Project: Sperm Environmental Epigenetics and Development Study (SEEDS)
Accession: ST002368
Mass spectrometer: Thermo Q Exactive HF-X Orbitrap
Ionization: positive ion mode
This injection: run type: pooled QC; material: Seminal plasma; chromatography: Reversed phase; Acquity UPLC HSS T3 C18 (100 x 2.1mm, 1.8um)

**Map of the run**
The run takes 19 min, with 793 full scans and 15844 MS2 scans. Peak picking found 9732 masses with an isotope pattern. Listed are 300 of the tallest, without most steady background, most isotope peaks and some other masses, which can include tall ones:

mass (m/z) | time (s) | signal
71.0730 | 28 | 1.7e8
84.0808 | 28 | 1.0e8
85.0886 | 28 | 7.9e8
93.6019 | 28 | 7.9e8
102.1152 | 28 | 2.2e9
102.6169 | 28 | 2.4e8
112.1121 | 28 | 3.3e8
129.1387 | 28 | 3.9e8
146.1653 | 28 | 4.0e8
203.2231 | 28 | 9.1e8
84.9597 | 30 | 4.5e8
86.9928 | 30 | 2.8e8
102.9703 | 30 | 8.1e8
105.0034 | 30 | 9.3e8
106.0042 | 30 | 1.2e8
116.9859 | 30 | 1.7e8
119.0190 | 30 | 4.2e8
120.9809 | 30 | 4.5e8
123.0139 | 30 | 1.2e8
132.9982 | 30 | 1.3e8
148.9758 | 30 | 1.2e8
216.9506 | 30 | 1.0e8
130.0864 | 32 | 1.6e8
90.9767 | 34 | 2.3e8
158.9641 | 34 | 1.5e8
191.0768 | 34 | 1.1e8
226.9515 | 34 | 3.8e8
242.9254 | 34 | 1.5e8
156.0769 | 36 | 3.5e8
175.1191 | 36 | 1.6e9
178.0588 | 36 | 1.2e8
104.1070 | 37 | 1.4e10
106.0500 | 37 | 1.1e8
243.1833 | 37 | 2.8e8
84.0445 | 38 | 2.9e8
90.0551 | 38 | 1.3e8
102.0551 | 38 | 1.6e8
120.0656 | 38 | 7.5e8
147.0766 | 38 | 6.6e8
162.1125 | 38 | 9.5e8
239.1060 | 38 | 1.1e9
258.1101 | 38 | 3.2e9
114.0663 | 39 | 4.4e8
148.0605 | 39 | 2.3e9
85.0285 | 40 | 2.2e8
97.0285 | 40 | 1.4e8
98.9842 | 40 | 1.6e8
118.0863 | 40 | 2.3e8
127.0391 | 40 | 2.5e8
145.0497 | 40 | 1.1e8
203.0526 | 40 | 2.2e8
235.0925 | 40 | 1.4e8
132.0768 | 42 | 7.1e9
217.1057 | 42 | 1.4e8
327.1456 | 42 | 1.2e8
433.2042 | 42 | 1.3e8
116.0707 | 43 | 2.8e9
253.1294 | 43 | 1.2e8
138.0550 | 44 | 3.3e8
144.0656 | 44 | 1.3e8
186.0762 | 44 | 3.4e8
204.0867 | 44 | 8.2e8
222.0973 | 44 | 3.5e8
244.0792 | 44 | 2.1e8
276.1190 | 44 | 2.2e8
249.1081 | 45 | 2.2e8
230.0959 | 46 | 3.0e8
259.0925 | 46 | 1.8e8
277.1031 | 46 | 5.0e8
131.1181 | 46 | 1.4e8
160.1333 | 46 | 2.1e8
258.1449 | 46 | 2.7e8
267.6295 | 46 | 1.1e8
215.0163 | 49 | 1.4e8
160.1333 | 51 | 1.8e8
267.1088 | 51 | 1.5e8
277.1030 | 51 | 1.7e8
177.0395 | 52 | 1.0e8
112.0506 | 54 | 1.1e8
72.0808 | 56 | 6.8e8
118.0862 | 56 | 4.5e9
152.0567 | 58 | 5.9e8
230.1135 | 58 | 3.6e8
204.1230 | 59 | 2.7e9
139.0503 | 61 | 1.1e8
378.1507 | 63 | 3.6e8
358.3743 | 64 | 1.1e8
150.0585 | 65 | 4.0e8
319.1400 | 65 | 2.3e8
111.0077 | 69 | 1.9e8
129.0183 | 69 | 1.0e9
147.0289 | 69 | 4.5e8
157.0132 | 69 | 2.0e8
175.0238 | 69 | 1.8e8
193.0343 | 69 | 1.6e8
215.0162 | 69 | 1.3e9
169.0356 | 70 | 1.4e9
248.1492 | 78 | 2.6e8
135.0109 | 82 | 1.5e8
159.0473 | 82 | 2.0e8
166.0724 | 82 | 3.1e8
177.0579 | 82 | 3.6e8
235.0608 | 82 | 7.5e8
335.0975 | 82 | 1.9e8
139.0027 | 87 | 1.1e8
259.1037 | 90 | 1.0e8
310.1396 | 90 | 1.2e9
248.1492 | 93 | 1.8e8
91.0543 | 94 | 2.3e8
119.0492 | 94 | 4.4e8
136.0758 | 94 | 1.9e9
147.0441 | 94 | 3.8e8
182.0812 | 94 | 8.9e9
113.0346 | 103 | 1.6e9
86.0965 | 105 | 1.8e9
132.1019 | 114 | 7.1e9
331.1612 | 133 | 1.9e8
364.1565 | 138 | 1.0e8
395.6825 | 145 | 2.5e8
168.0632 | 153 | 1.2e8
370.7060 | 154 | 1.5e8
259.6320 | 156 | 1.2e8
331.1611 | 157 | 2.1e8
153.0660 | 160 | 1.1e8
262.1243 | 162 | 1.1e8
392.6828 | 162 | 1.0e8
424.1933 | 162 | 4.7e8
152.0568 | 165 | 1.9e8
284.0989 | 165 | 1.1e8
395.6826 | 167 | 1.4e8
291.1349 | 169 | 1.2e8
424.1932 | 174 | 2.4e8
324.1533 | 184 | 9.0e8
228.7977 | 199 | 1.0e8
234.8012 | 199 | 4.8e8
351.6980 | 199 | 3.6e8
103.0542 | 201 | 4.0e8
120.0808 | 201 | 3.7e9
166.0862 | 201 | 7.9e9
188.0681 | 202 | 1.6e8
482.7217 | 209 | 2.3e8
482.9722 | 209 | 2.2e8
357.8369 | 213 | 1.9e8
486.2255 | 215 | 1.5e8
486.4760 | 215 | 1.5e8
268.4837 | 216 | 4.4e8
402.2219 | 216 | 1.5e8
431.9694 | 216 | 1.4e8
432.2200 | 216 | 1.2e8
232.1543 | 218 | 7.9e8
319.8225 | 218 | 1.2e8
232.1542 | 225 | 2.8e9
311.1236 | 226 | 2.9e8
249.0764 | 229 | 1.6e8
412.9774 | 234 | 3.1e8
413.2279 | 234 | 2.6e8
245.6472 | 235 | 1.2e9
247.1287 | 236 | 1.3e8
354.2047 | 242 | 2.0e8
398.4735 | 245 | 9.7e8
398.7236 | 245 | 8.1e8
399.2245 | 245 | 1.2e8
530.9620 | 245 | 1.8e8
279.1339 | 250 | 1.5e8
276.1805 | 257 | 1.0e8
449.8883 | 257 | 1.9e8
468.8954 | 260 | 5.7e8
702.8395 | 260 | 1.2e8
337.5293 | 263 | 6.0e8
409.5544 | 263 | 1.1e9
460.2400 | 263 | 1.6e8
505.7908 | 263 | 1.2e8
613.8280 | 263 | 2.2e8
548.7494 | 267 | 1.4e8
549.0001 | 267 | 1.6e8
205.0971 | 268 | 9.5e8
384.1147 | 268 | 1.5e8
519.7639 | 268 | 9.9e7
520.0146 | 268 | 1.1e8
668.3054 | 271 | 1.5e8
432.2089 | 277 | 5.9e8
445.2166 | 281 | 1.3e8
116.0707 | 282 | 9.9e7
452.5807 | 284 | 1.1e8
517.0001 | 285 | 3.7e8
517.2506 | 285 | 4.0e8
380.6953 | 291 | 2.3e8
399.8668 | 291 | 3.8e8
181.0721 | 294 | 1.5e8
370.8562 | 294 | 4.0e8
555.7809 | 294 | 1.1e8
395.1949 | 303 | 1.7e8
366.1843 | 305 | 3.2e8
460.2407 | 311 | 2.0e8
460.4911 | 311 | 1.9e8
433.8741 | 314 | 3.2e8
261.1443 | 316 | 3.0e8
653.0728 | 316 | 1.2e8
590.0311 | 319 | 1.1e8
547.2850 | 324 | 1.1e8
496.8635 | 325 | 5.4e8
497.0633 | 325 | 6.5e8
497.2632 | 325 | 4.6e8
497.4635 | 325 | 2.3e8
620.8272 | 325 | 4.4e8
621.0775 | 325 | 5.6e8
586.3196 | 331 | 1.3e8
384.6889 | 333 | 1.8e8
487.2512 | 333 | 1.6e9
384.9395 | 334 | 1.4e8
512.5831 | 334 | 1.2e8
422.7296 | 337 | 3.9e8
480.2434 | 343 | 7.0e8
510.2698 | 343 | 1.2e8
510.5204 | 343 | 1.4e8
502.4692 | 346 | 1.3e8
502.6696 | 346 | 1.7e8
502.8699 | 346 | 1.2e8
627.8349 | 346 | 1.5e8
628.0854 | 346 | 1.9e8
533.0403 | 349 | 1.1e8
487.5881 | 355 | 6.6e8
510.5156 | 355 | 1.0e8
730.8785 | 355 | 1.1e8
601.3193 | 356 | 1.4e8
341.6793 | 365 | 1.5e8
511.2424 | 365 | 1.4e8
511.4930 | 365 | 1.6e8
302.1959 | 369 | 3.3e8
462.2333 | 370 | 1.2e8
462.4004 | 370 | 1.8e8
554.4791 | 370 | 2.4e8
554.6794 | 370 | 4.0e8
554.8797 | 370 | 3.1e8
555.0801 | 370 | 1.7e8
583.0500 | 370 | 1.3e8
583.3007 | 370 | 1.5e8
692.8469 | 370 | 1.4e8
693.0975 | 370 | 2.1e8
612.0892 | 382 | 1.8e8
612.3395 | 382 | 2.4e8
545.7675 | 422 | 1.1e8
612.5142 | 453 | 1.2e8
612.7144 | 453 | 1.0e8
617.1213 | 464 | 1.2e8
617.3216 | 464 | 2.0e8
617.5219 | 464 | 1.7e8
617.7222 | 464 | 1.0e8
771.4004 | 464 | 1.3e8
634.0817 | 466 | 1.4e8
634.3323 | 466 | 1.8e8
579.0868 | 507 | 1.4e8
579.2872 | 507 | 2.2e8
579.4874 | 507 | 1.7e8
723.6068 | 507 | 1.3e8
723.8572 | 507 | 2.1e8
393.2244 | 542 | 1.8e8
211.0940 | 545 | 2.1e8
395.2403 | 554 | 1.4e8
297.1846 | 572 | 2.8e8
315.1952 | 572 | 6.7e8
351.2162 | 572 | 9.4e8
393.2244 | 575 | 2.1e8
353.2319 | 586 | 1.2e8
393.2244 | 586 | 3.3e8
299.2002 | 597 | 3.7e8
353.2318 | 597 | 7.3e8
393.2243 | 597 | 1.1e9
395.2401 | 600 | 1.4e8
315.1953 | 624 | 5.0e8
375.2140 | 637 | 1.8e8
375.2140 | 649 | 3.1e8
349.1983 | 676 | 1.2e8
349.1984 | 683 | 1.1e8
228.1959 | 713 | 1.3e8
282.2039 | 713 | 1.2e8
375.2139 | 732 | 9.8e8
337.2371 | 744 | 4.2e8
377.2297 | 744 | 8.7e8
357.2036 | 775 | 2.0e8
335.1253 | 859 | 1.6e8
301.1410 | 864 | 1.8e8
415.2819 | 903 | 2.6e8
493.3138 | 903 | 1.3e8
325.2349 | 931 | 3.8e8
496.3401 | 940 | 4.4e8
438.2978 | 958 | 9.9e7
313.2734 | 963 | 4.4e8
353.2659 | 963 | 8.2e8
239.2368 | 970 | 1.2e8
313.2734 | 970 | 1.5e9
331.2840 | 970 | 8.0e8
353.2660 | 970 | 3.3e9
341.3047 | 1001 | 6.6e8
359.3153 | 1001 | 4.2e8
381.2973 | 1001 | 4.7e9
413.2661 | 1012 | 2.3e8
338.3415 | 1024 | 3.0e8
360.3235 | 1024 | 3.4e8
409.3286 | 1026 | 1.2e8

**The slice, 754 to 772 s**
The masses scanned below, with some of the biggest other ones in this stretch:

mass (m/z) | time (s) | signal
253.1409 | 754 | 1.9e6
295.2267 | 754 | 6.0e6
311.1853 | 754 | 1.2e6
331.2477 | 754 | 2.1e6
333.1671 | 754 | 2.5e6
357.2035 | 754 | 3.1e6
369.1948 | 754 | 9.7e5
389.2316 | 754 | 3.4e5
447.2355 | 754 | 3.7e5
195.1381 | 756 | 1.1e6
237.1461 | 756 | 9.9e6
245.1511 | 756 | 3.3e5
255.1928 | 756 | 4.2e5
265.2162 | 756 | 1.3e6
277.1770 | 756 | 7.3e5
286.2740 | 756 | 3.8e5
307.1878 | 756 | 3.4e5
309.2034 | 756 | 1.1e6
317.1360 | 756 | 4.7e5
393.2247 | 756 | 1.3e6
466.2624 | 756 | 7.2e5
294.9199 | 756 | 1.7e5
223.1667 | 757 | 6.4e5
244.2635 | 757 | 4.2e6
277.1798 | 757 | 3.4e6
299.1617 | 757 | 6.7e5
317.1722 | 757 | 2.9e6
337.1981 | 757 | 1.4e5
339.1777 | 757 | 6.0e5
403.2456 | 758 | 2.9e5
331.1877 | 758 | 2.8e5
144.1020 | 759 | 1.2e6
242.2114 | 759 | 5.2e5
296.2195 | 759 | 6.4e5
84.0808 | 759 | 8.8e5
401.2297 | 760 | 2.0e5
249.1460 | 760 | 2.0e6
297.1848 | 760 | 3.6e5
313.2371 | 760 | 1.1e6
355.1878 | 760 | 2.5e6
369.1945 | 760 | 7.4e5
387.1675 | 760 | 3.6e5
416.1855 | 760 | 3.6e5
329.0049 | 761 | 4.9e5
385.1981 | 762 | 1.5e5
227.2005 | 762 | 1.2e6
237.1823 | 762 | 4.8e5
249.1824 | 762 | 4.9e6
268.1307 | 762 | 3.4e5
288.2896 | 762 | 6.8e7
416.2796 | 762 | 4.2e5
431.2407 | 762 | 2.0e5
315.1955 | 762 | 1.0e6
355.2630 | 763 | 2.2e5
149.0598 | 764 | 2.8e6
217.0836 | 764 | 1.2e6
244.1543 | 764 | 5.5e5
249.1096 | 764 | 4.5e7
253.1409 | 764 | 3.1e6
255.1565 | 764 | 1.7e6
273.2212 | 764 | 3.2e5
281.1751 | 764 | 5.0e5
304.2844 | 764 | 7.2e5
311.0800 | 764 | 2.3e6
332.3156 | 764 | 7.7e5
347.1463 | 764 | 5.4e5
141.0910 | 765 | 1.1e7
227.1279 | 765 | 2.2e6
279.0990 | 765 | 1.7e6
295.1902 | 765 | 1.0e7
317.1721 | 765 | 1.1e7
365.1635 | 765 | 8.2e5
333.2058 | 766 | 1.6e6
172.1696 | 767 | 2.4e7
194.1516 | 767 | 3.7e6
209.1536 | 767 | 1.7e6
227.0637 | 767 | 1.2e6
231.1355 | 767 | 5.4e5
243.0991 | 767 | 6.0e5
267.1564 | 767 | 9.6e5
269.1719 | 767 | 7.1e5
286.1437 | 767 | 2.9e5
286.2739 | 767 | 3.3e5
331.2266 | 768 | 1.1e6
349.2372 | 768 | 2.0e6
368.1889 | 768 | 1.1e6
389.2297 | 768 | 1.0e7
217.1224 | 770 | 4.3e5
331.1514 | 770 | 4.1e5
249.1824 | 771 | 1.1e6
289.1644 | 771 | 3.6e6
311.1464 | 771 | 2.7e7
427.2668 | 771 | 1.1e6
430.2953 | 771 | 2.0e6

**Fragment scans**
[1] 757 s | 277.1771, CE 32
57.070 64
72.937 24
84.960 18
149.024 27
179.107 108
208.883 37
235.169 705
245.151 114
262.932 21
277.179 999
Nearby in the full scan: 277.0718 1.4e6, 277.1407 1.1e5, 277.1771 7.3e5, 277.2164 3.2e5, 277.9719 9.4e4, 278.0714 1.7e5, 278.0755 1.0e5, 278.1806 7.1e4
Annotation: Likely inorganic or metal-containing ion. A better scan would help confirm this. Estimated probability 0.78. The spectrum may be mixed.

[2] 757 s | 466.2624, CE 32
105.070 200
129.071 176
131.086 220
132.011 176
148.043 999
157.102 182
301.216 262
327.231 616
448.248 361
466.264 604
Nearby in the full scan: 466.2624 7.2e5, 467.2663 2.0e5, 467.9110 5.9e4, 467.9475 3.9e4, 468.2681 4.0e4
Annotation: Ion formula C25H40NO5S+; adduct and structure open. Estimated probability 0.96.
Fragment ions: 105.070 = C8H9+ | 129.071 = C10H9+ | 131.086 = C10H11+ | 132.011 = C4H6NO2S+ | 148.043 = C5H10NO2S+ | 157.102 = C12H13+ | 301.216 = C20H29O2+ | 466.264 = C25H40NO5S+ precursor

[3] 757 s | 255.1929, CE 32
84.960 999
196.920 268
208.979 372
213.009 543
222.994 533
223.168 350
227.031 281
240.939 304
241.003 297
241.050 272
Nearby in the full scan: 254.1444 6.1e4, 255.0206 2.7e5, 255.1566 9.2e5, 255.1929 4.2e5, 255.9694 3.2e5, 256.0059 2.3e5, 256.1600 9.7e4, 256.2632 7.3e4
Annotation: No confident formula. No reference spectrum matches. The spectrum may be mixed.

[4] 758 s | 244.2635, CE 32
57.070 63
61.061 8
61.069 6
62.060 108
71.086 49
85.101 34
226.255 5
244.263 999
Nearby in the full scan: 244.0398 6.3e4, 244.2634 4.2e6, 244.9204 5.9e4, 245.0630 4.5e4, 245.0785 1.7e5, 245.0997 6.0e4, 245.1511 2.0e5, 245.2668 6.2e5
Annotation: Ion C15H34NO+, likely [M+H]+ of C15H33NO; structure open. Estimated probability 0.99.
Fragment ions: 57.070 = C4H9+ | 62.060 = C2H8NO+ | 71.086 = C5H11+ | 85.101 = C6H13+ | 244.263 = C15H34NO+ precursor
Structure candidates for C15H33NO [M+H]+, most likely first: 16% 2-(tridecan-2-ylamino)ethanol, CCCCCCCCCCCC(C)NCCO | 84% none of these

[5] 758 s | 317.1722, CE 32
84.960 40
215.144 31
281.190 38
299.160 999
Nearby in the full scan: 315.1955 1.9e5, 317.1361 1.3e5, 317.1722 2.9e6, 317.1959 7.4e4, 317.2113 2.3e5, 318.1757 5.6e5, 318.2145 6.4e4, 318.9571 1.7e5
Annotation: Best ion formula, uncertain: C17H26NaO4+. A better scan would help confirm this.

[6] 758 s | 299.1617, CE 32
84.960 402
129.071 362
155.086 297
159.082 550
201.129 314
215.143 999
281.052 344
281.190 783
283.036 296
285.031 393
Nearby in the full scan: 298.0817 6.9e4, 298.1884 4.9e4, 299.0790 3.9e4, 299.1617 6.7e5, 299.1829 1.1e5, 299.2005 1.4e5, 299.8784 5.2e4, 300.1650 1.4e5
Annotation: Best ion formula, uncertain: C17H24NaO3+. Another ion of the same compound would help confirm this.

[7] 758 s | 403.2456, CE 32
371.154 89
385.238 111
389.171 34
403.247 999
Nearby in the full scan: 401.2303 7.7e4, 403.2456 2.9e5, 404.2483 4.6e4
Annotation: Ion formula C22H36NaO5+; adduct and structure open. A better scan would help confirm this.

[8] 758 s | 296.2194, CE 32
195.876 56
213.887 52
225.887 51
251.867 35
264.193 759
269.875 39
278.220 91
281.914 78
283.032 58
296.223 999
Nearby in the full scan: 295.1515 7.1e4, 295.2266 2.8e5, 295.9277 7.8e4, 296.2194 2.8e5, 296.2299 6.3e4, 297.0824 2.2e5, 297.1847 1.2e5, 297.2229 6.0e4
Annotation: Likely inorganic or metal-containing ion. A better scan would help confirm this. Estimated probability 0.78.

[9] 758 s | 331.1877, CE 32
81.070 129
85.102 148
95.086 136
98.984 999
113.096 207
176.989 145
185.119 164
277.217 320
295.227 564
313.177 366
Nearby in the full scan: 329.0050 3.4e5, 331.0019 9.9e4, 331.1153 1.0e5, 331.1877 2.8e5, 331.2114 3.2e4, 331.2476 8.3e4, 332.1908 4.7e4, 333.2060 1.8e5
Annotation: Best ion formula, uncertain: C18H28NaO4+. A better scan would help confirm this. Estimated probability 0.76. The spectrum may be mixed.
Fragment ions: 81.070 = C6H9+ | 85.102 = C6H13+ | 95.086 = C7H11+ | 113.096 = C7H13O+ | 313.177 = C18H26NaO3+

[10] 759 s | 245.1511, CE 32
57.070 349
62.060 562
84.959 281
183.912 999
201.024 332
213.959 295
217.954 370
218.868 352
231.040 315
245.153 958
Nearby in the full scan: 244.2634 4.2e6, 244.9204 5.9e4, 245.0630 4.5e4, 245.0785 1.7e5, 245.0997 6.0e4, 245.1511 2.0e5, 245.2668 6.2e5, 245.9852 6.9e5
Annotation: Low-mass fragments fit 62.060 C2H8NO+, 57.070 C4H9+. No confident formula. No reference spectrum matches. The spectrum may be mixed.

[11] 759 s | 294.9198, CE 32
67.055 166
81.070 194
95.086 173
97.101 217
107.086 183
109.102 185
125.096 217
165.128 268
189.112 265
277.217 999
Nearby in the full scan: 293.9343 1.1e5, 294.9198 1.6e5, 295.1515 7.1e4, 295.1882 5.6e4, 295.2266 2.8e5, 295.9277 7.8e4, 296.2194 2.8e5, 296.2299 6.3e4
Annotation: Likely inorganic or metal-containing ion. A better scan would help confirm this. Estimated probability 0.78. The spectrum may be mixed.

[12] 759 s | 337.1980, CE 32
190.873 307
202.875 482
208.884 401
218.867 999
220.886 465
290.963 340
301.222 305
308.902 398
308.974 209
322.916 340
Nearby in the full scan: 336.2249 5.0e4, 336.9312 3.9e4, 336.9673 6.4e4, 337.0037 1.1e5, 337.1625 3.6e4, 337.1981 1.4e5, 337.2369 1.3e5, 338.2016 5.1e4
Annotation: Mass differences fit HCl to 301.222. No confident formula. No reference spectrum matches. The spectrum may be mixed.

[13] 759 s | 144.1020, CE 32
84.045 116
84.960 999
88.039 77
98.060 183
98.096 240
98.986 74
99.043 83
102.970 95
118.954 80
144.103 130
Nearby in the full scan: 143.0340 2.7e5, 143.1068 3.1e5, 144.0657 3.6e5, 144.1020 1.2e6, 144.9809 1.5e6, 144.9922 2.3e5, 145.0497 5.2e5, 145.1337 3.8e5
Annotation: Ion formula C7H14NO2+; adduct and structure open. Some main peaks are unassigned, so the spectrum may be mixed.

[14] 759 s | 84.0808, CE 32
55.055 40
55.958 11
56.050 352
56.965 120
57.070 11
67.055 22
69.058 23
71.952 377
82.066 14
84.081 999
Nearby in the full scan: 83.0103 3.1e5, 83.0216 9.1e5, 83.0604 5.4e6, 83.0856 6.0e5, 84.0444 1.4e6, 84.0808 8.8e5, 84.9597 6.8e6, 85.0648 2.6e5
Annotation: Ion formula C5H10N+; adduct and structure open. A better scan would help confirm this. The spectrum may be mixed.

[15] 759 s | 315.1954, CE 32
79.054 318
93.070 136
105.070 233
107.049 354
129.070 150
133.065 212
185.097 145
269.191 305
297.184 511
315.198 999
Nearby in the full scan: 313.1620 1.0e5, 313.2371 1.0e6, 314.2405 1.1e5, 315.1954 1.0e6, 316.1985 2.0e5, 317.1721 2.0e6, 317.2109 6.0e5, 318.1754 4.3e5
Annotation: Mass differences fit CH2O2 to 269.191. Low-mass fragments fit 129.070 C10H9+, 107.049 C7H7O+, 105.070 C8H9+, 93.070 C7H9+, 79.054 C6H7+. No confident formula. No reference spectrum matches.

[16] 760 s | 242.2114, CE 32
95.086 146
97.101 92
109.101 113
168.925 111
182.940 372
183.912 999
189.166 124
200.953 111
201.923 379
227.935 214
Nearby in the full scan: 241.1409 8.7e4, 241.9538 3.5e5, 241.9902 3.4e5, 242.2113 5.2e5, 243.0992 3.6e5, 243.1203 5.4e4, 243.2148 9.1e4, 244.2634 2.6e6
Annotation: Ion formula C14H28NO2+; adduct and structure open. Another ion of the same compound would help confirm this. Some main peaks are unassigned, so the spectrum may be mixed. The spectrum may be mixed.

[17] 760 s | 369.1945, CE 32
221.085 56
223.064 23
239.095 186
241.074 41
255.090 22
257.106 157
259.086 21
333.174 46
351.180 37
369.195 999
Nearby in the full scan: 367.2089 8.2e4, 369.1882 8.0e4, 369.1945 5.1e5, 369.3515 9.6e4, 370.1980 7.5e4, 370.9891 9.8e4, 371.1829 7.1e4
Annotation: Mass differences fit 2 H2O to 333.174. Formula candidates: C16H33O7S+ 0.36. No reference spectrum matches.

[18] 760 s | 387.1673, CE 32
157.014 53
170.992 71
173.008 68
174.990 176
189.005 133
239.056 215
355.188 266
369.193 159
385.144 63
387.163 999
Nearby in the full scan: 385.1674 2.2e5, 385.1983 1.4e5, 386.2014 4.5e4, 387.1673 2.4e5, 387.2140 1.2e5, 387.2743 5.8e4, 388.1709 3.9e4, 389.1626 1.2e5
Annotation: Low-mass fragments fit 157.014 C6H5O5+. No confident formula. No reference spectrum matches.

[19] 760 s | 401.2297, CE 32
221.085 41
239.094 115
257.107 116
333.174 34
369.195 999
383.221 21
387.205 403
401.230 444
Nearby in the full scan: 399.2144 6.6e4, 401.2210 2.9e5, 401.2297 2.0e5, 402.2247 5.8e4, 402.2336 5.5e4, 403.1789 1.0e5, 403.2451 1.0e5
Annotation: Best ion formula, uncertain: C22H34NaO5+. A better scan would help confirm this. Some main peaks are unassigned, so the spectrum may be mixed. The spectrum may be mixed.

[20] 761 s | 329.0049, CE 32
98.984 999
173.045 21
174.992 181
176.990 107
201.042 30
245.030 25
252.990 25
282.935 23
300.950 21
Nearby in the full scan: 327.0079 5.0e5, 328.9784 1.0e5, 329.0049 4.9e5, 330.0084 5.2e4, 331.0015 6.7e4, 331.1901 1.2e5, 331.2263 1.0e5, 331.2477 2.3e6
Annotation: Best ion formula, uncertain: C9H19Cl3O4P+. The selected precursor is its M+2 isotope peak. Estimated probability 0.78.

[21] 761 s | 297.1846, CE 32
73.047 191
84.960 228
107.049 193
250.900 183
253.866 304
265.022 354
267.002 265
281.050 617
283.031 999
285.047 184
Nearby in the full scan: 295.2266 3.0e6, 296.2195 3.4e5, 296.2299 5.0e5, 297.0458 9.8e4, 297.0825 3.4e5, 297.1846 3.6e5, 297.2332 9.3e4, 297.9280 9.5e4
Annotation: Low-mass fragments fit 107.049 C7H7O+. No confident formula. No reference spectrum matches. The spectrum may be mixed.

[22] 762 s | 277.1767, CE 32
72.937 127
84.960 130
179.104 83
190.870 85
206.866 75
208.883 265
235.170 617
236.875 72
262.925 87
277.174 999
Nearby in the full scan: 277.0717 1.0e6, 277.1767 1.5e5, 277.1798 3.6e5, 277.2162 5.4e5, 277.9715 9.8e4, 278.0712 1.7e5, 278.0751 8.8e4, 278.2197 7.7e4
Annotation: Likely inorganic or metal-containing ion. Estimated probability 0.80. The spectrum may be mixed.

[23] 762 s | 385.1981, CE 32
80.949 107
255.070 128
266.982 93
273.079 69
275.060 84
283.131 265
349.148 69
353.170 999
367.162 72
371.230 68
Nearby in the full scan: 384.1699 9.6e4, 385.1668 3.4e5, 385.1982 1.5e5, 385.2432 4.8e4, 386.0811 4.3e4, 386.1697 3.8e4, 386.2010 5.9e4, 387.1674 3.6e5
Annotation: Ion formula C21H30NaO5+; adduct and structure open. Another ion of the same compound would help confirm this. The spectrum may be mixed.

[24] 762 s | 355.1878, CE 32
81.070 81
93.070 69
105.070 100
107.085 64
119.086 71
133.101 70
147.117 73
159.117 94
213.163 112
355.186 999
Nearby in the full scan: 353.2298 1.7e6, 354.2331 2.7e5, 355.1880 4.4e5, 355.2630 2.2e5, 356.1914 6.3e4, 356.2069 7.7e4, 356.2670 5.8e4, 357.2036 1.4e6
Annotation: Ion C20H28NaO4+, likely [M+Na]+ of C20H28O4; structure open. Estimated probability 0.74.
Fragment ions: 81.070 = C6H9+ | 93.070 = C7H9+ | 105.070 = C8H9+ | 107.085 = C8H11+ | 119.086 = C9H11+ | 133.101 = C10H13+ | 147.117 = C11H15+ | 159.117 = C12H15+ | 355.186 = C20H28NaO4+ precursor

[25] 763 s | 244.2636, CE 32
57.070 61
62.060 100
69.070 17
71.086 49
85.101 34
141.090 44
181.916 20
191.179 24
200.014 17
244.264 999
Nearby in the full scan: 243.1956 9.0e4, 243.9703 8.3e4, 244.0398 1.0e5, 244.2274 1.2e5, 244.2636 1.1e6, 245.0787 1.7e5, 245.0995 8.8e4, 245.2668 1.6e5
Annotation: Ion C15H34NO+, likely [M+H]+ of C15H33NO; structure open. Estimated probability 0.90.
Fragment ions: 57.070 = C4H9+ | 62.060 = C2H8NO+ | 69.070 = C5H9+ | 71.086 = C5H11+ | 85.101 = C6H13+ | 244.264 = C15H34NO+ precursor
Structure candidates for C15H33NO [M+H]+, most likely first: 33% 2-(tridecan-2-ylamino)ethanol, CCCCCCCCCCCC(C)NCCO | 4% 2-tridecoxyethanamine, CCCCCCCCCCCCCOCCN | 63% none of these

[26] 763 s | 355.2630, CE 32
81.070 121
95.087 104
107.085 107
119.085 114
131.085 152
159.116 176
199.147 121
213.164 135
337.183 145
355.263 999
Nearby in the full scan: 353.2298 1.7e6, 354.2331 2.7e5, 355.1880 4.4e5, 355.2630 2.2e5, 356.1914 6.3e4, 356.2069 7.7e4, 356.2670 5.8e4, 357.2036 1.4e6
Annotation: Ion formula C24H35O2+; adduct and structure open. Estimated probability 1.00. Class: Steroids and steroid derivatives.
Fragment ions: 81.070 = C6H9+ | 107.085 = C8H11+ | 119.085 = C9H11+ | 131.085 = C10H11+ | 159.116 = C12H15+ | 213.164 = C16H21+ | 355.263 = C24H35O2+ precursor
Structure candidates for C24H38O4 [M+H-2H2O]+, most likely first: 10% Apocholic acid, CC(CCC(=O)O)C1CCC2=C3CCC4CC(O)CCC4(C)C3CC(O)C21C | 90% none of these

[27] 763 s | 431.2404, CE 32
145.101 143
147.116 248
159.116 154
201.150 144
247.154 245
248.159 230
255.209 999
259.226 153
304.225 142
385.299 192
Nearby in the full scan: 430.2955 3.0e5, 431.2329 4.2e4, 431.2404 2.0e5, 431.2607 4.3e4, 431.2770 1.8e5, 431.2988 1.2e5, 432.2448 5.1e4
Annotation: Best ion formula, uncertain: C23H36NaO6+. Estimated probability 0.54. The spectrum may be mixed.
Fragment ions: 145.101 = C11H13+ | 147.116 = C11H15+ | 247.154 = C12H23O5+ | 259.226 = C15H31O3+

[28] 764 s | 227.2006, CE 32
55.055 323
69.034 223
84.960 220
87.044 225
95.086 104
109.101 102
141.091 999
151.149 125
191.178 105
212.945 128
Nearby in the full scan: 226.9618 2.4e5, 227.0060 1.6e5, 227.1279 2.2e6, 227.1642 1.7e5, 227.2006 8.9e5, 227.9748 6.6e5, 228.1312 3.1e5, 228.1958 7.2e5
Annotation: Ion C14H27O2+, likely [M+H]+ of C14H26O2; structure open. Estimated probability 0.96.
Fragment ions: 55.055 = C4H7+ | 69.034 = C4H5O+ | 87.044 = C4H7O2+ | 95.086 = C7H11+ | 109.101 = C8H13+ | 141.091 = C8H13O2+ | 151.149 = C11H19+

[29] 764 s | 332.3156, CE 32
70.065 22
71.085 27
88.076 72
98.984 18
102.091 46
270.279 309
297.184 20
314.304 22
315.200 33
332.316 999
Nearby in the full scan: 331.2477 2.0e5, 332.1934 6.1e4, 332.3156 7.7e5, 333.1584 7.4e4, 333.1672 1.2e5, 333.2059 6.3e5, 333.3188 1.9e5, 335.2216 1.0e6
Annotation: Ion formula C19H42NO3+; adduct and structure open. Estimated probability 0.97.
Fragment ions: 71.085 = C5H11+ | 270.279 = C17H36NO+ | 332.316 = C19H42NO3+ precursor

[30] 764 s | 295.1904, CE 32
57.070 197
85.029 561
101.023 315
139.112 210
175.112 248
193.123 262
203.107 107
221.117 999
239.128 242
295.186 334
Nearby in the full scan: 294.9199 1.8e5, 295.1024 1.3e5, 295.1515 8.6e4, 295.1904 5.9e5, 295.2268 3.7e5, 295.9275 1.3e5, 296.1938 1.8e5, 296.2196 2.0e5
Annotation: Ion C17H27O4+, likely [M+H]+ of C17H26O4; structure open. Estimated probability 0.88.
Fragment ions: 57.070 = C4H9+ | 85.029 = C4H5O2+ | 101.023 = C4H5O3+ | 139.112 = C9H15O+ | 175.112 = C12H15O+ | 193.123 = C12H17O2+ | 221.117 = C13H17O3+ | 239.128 = C13H19O4+

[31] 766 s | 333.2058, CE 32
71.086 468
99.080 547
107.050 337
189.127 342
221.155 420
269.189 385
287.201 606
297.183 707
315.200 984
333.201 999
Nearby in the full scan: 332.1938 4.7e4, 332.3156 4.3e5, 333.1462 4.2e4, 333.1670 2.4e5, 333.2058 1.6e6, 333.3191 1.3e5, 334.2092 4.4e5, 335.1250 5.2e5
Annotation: Mass differences fit CH2O2 to 287.201, CH2O2 + H2O to 269.189. Low-mass fragments fit 99.080 C6H11O+, 71.086 C5H11+. No confident formula. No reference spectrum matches.

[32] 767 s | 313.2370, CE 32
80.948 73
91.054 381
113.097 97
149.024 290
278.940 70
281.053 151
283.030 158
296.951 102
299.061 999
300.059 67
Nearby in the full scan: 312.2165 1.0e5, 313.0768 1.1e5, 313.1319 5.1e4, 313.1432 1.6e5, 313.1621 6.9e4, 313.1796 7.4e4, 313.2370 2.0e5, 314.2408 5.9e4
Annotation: Low-mass fragments fit 113.097 C7H13O+, 91.054 C7H7+. Often a marker: 91.054 (benzyl or tropylium); isomers are possible. No confident formula. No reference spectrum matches. The spectrum may be mixed.

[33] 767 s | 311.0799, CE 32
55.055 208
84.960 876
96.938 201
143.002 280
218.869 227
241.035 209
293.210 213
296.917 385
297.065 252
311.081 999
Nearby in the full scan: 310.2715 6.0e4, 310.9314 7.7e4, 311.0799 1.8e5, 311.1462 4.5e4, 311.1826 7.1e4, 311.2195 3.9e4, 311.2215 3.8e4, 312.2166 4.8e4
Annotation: Low-mass fragments fit 55.055 C4H7+. No confident formula. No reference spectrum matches. The spectrum may be mixed.

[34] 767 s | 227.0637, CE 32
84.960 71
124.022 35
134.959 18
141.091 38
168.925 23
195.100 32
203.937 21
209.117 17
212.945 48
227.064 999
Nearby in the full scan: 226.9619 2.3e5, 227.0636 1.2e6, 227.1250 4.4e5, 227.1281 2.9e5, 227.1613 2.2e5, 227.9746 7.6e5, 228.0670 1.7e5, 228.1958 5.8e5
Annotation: Best ion formula, uncertain: C13H11N2S+. This spectrum alone may not be enough to confirm it. The spectrum may be mixed.

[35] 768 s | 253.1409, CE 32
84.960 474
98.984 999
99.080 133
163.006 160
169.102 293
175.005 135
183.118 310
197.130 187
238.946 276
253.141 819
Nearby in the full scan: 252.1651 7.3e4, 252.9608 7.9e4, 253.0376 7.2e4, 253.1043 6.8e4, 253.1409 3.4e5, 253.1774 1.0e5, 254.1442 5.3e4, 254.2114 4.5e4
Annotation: Low-mass fragments fit 99.080 C6H11O+. No confident formula. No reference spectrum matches.

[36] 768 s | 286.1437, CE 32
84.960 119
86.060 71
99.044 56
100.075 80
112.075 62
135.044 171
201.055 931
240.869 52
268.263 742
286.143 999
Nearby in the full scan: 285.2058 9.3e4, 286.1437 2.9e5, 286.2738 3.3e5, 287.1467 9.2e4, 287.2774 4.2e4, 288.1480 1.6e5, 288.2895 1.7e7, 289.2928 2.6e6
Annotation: Ion formula C17H20NO3+; adduct and structure open. Estimated probability 0.97.
Fragment ions: 86.060 = C4H8NO+ | 99.044 = C5H7O2+ | 100.075 = C5H10NO+ | 112.075 = C6H10NO+ | 135.044 = C8H7O2+ | 201.055 = C12H9O3+ | 286.143 = C17H20NO3+ precursor

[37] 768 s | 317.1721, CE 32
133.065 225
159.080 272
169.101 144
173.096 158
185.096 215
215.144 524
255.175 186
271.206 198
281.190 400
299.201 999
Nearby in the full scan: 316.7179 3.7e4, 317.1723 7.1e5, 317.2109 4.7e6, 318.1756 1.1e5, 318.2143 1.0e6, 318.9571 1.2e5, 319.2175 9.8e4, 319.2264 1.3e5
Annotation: Comes out with scan 30, and the two masses fit one molecule, C17H26O4, as [M+H]+ there and [M+Na]+ here. That would make the ion C17H26NaO4+.
Fragment ions: 133.065 = C9H9O+ | 159.080 = C11H11O+ | 169.101 = C13H13+ | 173.096 = C12H13O+ | 215.144 = C15H19O+

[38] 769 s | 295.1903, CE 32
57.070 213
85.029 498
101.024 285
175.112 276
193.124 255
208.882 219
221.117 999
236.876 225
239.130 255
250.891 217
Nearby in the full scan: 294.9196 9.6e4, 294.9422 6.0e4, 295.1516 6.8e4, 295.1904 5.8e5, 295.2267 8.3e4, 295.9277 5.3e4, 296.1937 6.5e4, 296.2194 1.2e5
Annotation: Ion C17H27O4+, likely [M+H]+ of C17H26O4; structure open. A better scan would help confirm this. Estimated probability 0.77.
Fragment ions: 57.070 = C4H9+ | 85.029 = C4H5O2+ | 101.024 = C4H5O3+ | 175.112 = C12H15O+ | 221.117 = C13H17O3+

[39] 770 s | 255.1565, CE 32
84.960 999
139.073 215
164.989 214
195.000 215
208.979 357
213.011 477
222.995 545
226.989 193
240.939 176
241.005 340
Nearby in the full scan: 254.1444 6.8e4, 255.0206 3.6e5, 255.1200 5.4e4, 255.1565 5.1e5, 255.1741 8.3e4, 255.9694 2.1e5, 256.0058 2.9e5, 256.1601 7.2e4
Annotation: No confident formula. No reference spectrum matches. The spectrum may be mixed.

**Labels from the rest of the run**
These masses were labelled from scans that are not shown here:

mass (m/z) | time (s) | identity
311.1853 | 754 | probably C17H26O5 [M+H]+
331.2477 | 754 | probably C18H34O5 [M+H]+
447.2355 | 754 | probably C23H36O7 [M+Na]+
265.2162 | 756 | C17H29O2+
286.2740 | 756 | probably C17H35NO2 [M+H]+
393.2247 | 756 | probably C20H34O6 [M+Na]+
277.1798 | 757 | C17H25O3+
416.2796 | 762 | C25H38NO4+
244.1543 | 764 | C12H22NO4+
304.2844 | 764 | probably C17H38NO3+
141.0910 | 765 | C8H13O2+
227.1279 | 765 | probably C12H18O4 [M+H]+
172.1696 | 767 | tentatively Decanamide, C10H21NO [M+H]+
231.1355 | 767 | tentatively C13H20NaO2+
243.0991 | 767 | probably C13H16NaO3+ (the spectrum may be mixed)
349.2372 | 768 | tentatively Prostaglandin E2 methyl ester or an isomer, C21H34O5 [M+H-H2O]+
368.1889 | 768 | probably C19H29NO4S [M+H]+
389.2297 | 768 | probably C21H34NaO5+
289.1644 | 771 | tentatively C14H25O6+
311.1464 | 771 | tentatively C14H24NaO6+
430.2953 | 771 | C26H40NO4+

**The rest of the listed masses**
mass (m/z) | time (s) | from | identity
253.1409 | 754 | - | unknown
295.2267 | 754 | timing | probably [M+H-2H2O]+ of the molecule that gives 331.2477 (C18H34O5)
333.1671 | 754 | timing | probably [M+Na]+ of the molecule that gives 311.1853 (C17H26O5)
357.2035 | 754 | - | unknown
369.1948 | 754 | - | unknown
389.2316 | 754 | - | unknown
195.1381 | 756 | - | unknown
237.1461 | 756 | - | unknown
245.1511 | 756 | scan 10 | unknown
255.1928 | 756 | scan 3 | unknown
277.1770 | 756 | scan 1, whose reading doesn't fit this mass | unknown
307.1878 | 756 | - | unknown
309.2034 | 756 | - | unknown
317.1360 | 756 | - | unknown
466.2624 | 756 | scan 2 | C25H40NO5S+
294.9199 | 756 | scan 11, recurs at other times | probably an inorganic or metal-containing ion (perhaps background, or a peak's tail)
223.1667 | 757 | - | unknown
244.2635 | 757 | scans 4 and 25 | probably C15H33NO [M+H]+
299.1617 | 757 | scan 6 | tentatively C17H24NaO3+
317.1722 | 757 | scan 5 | tentatively C17H26NaO4+
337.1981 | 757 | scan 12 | unknown
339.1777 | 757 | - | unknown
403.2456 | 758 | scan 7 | probably C22H36NaO5+
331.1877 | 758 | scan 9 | tentatively C18H28NaO4+ (the spectrum may be mixed)
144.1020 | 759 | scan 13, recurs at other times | probably C7H14NO2+ (the spectrum may be mixed) (perhaps background, or a peak's tail)
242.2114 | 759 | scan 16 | probably C14H28NO2+ (the spectrum may be mixed)
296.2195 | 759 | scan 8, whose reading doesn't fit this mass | unknown
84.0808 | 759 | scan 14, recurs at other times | probably C5H10N+ (the spectrum may be mixed) (perhaps background, or a peak's tail)
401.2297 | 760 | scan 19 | tentatively C22H34NaO5+ (the spectrum may be mixed)
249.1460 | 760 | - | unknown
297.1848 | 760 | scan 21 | unknown
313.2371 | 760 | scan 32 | unknown
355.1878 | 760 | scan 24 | probably C20H28O4 [M+Na]+
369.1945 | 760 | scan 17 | unknown
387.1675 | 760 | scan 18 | unknown
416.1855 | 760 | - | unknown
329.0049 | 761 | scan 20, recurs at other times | perhaps an isotope peak of C9H19Cl3O4P+ (perhaps background, or a peak's tail)
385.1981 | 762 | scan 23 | probably C21H30NaO5+ (the spectrum may be mixed)
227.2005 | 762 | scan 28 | probably C14H26O2 [M+H]+
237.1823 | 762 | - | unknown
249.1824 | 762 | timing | probably [M+Na]+ of the molecule that gives 227.2005 (C14H26O2)
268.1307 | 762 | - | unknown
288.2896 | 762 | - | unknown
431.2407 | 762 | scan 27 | tentatively C23H36NaO6+ (the spectrum may be mixed)
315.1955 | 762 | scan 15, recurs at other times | unknown (perhaps background, or a peak's tail)
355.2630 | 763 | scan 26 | C24H35O2+
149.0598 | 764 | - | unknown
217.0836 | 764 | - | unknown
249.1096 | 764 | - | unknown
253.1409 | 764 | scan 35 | unknown
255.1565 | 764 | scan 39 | unknown
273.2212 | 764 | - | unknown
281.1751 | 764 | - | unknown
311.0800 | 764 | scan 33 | unknown
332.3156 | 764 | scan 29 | C19H42NO3+
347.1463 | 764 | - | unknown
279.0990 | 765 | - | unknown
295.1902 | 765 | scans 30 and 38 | probably C17H26O4 [M+H]+
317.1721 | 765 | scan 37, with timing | probably [M+Na]+ of the molecule that gives 295.1902 (C17H26O4)
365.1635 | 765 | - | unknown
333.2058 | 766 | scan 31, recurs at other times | unknown (perhaps background, or a peak's tail)
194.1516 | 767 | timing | probably [M+Na]+ of the molecule that gives 172.1696 (tentatively Decanamide)
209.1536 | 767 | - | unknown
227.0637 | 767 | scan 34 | tentatively C13H11N2S+ (the spectrum may be mixed)
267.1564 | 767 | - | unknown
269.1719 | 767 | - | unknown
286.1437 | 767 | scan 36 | C17H20NO3+
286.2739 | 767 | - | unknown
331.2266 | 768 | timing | probably [M+H-2H2O]+ of the molecule that gives 349.2372 (tentatively Prostaglandin E2 methyl ester or an isomer)
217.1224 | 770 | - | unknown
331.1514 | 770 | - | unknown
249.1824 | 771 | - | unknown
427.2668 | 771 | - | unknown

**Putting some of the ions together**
- At 754 s, 2 masses probably come from one molecule, C18H34O5: 331.2477 [M+H]+ and 295.2267 [M+H-2H2O]+.
- At 754 s, 2 masses probably come from one molecule, C17H26O5: 311.1853 [M+H]+ and 333.1671 [M+Na]+.
- At 762 s, 2 masses probably come from one molecule, C14H26O2: 227.2005 [M+H]+ and 249.1824 [M+Na]+.
- At 765 s, 2 masses probably come from one molecule, C17H26O4: 295.1902 [M+H]+ and 317.1721 [M+Na]+.
- At 767 s, 2 masses probably come from one molecule, tentatively Decanamide (C10H21NO): 172.1696 [M+H]+ and 194.1516 [M+Na]+.
- At 768 s, 2 masses probably come from one molecule, tentatively Prostaglandin E2 methyl ester or an isomer (C21H34O5): 349.2372 [M+H-H2O]+ and 331.2266 [M+H-2H2O]+.